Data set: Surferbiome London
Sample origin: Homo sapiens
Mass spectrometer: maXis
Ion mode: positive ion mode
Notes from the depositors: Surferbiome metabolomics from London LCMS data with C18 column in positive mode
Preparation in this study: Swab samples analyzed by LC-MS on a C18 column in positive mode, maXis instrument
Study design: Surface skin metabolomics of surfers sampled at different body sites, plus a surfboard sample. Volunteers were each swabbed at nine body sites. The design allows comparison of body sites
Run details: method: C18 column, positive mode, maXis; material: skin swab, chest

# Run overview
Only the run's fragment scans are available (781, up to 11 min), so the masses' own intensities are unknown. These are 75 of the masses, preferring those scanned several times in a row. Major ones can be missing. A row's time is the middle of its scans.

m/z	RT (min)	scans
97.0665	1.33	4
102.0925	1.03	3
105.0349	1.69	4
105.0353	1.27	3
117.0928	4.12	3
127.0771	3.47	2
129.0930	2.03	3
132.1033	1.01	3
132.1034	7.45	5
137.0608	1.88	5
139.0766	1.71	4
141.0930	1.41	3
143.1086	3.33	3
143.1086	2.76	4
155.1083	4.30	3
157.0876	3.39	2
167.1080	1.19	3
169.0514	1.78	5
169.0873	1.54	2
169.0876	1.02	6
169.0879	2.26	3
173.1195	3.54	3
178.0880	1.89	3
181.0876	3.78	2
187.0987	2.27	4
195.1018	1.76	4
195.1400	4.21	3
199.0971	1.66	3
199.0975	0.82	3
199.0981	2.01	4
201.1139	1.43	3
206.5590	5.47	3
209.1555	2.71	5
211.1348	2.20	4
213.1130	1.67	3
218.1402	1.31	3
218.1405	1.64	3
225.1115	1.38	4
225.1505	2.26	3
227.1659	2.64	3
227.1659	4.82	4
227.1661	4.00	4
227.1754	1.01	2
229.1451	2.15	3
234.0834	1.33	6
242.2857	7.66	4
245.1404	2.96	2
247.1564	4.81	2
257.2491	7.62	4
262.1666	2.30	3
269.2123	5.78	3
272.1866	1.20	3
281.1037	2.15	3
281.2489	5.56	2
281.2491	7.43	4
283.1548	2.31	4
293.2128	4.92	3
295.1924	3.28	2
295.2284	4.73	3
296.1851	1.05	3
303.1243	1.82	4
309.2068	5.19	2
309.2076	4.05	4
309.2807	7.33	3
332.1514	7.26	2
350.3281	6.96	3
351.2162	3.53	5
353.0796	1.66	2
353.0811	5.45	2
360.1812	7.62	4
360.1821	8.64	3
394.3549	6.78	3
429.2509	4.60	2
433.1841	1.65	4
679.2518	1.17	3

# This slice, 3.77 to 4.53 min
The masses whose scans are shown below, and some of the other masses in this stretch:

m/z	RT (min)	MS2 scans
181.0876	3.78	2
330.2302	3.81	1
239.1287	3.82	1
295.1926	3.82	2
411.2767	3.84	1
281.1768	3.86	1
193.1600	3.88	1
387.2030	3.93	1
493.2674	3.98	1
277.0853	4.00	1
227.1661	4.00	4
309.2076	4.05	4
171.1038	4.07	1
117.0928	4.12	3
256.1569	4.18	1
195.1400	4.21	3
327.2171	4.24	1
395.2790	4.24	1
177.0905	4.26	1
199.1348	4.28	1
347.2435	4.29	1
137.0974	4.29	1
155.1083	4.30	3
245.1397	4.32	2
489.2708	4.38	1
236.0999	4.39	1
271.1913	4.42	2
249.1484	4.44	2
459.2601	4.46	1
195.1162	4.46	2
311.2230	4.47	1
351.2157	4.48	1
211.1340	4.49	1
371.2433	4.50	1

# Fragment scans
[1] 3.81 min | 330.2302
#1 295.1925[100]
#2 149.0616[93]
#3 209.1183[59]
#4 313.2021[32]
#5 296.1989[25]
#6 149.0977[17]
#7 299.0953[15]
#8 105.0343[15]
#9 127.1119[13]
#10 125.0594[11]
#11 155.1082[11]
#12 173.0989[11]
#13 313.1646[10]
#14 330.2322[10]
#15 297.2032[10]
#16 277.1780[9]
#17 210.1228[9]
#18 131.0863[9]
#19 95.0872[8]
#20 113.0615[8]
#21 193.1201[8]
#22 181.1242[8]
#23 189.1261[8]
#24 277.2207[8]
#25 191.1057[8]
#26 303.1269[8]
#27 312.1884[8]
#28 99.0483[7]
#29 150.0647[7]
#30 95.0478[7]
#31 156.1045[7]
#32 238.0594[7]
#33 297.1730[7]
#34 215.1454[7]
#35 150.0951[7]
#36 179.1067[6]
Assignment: Mass differences fit NH3 to 313.2021, H2O + NH3 to 295.1925. By mass alone: 127.1119 C8H15O+, 125.0594 C7H9O2+. No formula scored well. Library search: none.

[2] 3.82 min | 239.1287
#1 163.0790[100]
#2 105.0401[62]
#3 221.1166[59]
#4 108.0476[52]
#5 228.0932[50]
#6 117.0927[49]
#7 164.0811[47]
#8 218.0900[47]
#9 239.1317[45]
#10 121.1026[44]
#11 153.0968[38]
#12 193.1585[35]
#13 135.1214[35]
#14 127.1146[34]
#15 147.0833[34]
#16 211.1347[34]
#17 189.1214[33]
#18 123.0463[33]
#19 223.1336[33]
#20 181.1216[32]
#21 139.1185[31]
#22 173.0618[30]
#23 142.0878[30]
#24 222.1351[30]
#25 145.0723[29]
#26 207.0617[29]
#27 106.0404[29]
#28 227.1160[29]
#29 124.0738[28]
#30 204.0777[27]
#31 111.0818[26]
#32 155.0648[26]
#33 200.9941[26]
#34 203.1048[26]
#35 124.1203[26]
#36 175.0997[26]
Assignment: Mass differences fit H2O to 221.1166. Tentative composition C13H19O4+. This scan alone may not settle the call. Some main peaks are unassigned, so the spectrum may be mixed.

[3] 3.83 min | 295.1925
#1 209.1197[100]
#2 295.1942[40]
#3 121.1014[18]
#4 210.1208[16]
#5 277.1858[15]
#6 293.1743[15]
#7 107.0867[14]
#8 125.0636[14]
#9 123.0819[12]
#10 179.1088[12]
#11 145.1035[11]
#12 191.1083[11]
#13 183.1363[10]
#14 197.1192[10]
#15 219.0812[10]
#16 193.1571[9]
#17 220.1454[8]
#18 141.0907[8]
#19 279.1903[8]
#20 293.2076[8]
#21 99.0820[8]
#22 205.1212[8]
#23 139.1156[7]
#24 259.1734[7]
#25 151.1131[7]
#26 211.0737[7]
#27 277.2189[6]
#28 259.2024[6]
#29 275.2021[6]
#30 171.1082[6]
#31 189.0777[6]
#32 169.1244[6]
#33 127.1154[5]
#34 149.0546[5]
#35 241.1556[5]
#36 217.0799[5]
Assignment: Tentative composition C17H27O4+. This scan alone may not settle the call.

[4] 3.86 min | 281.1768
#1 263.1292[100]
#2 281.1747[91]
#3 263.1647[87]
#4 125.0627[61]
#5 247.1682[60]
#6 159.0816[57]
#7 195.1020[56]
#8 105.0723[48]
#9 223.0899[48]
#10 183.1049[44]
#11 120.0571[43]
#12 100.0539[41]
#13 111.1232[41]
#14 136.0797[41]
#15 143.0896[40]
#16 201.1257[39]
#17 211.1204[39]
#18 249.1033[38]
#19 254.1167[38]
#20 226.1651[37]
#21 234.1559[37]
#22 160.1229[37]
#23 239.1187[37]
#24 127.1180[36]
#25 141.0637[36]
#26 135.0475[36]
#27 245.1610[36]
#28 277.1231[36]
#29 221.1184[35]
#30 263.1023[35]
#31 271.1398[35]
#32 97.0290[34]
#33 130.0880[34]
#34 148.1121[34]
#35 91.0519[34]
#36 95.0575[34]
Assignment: Mass differences fit H2O to 263.1647. Tentative composition C16H25O4+. This scan alone may not settle the call. Some main peaks are unassigned, so the spectrum may be mixed.

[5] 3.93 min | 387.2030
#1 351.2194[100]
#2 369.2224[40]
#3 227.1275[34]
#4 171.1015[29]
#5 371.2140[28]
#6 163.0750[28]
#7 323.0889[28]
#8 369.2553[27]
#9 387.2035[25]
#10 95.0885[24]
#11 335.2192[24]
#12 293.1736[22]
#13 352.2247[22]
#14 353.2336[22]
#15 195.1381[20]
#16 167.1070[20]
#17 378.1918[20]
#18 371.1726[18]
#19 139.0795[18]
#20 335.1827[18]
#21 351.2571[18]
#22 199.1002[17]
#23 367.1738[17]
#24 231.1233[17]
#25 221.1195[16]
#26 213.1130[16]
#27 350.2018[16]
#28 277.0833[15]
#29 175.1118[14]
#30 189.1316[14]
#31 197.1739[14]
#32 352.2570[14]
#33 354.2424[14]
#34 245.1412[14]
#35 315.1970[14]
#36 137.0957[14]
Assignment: By mass alone: 171.1015 C9H15O3+, 167.1070 C10H15O2+. No formula scored well. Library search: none.

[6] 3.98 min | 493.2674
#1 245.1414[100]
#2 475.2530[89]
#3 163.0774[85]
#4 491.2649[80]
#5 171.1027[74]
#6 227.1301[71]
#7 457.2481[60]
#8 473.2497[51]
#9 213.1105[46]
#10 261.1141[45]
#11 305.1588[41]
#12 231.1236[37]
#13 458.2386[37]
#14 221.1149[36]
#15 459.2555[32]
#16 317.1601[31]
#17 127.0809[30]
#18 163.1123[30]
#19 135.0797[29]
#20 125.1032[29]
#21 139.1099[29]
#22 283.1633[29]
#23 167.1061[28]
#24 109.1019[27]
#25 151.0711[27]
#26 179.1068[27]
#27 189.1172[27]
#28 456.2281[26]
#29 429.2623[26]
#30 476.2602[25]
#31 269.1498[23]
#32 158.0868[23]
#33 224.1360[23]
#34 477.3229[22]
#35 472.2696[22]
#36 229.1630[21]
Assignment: Mass differences fit H2O to 475.2530. No formula scored well. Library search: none.

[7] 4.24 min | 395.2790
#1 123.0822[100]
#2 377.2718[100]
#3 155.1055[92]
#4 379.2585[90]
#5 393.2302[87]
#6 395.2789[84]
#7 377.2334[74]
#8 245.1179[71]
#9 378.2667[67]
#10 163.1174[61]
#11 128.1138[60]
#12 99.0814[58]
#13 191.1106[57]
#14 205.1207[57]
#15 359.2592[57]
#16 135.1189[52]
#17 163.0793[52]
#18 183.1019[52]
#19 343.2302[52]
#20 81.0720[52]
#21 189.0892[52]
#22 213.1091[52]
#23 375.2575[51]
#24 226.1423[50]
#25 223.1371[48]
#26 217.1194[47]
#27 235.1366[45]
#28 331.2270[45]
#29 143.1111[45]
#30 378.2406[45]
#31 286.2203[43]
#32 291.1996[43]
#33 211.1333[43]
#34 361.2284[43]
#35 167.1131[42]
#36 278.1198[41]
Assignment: Fragments: 205.1207 C13H17O2+, 183.1019 C10H15O3+, 155.1055 C9H15O2+. Tentative composition C23H39O5+. Some main peaks are unassigned, so the spectrum may be mixed.

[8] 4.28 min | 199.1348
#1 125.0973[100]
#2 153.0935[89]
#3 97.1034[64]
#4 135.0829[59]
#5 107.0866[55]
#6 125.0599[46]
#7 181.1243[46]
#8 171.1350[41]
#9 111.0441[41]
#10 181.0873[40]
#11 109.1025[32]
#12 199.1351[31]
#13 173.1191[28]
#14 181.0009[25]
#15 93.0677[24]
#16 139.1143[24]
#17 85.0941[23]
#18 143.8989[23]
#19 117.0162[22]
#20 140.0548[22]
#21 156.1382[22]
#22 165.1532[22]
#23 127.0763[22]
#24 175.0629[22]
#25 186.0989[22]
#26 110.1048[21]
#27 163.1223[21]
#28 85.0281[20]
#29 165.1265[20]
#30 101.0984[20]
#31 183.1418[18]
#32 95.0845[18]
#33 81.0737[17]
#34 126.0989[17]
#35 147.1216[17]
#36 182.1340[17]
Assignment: Mass differences fit H2O to 181.1243. By mass alone: 125.0599 C7H9O2+, 111.0441 C6H7O2+. No formula scored well. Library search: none.

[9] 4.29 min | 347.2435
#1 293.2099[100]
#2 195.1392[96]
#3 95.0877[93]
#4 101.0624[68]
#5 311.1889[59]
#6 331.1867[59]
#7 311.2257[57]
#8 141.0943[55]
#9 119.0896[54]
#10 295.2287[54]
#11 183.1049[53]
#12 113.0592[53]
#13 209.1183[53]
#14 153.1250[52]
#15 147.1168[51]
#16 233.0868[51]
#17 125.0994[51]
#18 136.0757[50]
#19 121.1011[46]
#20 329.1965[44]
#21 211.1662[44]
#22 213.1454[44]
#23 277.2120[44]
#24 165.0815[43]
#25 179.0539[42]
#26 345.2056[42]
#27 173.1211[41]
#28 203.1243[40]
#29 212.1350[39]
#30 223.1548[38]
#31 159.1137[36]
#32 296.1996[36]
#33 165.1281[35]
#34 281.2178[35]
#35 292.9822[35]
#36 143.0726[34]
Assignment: Mass differences fit 3 H2O to 293.2099. Tentative composition C18H35O6+. The call may need more than this one scan. Some main peaks are unassigned, so the spectrum may be mixed.

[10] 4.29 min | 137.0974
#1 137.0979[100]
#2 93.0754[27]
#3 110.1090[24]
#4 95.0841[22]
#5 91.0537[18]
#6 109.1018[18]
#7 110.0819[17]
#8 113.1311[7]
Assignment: Mass differences fit CO to 109.1018. By mass alone: 91.0537 C7H7+. No formula scored well. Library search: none.

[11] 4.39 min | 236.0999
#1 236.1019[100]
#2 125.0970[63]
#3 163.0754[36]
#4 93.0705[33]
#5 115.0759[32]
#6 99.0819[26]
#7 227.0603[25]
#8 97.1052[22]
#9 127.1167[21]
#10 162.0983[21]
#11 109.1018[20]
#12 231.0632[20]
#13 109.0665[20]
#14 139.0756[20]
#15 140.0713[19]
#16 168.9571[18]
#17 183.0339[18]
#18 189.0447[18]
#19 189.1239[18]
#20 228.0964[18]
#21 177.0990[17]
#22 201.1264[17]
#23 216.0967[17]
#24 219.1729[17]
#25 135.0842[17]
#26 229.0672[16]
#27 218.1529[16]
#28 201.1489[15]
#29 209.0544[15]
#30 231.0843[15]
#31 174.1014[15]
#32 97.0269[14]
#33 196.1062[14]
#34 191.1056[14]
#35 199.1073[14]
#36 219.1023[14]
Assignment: Mass differences fit C2H2O3 to 162.0983. By mass alone: 174.1014 C10H12N3+, 139.0756 C8H11O2+. No formula scored well. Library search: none.

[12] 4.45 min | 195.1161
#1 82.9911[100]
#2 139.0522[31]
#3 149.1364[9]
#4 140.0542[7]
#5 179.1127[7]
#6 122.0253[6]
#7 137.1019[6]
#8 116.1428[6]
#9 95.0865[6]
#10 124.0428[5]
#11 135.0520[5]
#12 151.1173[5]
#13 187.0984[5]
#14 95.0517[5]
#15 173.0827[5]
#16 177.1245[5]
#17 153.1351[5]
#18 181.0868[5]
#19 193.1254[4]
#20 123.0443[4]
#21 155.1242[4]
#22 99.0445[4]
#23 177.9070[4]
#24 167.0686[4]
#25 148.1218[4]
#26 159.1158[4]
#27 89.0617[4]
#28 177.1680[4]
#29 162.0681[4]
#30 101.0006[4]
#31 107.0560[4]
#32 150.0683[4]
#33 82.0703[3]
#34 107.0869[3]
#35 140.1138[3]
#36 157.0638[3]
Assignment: Mass differences fit C4H8 to 139.0522. Tentative composition C8H20O3P+. The call may need more than this one scan. Some main peaks are unassigned, so the spectrum may be mixed.

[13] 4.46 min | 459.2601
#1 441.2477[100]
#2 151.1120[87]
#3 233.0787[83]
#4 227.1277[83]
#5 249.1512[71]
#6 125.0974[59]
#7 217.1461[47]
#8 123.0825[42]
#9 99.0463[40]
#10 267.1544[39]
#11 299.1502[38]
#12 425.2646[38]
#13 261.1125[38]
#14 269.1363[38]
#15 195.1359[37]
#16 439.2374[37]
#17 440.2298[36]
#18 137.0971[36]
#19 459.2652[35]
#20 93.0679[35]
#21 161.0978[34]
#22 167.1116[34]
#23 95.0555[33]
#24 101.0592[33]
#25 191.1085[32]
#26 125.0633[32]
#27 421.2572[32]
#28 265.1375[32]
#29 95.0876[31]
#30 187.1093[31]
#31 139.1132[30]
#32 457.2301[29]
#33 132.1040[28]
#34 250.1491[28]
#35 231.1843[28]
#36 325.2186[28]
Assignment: Mass differences fit H2O to 441.2477. By mass alone: 151.1120 C10H15O+. No formula scored well. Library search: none.

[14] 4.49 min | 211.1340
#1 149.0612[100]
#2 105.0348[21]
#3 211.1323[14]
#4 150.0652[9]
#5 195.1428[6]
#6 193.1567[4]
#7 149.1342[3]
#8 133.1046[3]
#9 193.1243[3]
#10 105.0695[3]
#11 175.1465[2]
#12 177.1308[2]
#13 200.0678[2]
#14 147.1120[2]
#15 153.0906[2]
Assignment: Composition C12H19O3+; not identified further. This scan alone may not settle the call.

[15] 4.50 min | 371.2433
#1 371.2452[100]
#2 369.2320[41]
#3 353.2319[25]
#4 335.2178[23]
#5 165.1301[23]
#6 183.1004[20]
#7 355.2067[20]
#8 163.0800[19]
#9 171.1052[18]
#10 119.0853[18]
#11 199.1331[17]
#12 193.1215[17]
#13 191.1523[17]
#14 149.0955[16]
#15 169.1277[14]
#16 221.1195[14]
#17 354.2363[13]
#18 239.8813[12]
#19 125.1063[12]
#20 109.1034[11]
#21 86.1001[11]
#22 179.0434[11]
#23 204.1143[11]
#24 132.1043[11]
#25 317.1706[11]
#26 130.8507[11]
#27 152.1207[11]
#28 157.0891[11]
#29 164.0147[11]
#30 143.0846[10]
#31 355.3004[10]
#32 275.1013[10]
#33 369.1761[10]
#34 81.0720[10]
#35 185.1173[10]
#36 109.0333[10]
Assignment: Mass differences fit H2O to 353.2319. By mass alone: 143.0846 C11H11+, 125.1063 C7H13N2+, 119.0853 C9H11+. No formula scored well. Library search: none.

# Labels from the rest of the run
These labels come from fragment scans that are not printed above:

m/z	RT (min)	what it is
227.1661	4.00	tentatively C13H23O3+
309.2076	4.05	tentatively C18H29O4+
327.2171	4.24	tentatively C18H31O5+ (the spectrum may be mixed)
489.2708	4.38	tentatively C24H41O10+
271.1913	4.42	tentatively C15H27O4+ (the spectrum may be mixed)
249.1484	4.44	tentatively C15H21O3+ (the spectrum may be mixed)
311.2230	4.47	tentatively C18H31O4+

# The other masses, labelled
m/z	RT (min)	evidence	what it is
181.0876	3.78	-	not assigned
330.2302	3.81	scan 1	not assigned
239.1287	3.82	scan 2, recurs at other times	tentatively C13H19O4+ (the spectrum may be mixed) (perhaps background, or a peak's tail)
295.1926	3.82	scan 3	tentatively C17H27O4+
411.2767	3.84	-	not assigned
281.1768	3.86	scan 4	tentatively C16H25O4+ (the spectrum may be mixed)
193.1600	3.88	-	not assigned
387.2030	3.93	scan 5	not assigned
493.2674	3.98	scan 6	not assigned
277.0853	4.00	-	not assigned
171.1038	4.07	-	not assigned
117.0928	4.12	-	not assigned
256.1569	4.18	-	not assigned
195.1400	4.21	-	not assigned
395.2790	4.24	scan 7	tentatively C23H39O5+ (the spectrum may be mixed)
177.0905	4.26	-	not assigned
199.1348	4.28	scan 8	not assigned
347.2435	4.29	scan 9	tentatively C18H35O6+ (the spectrum may be mixed)
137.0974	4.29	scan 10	not assigned
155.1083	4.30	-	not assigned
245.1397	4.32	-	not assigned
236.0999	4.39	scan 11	not assigned
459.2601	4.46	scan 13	not assigned
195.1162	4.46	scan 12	tentatively C8H20O3P+ (the spectrum may be mixed)
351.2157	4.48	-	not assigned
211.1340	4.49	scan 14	probably C12H19O3+
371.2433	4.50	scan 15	not assigned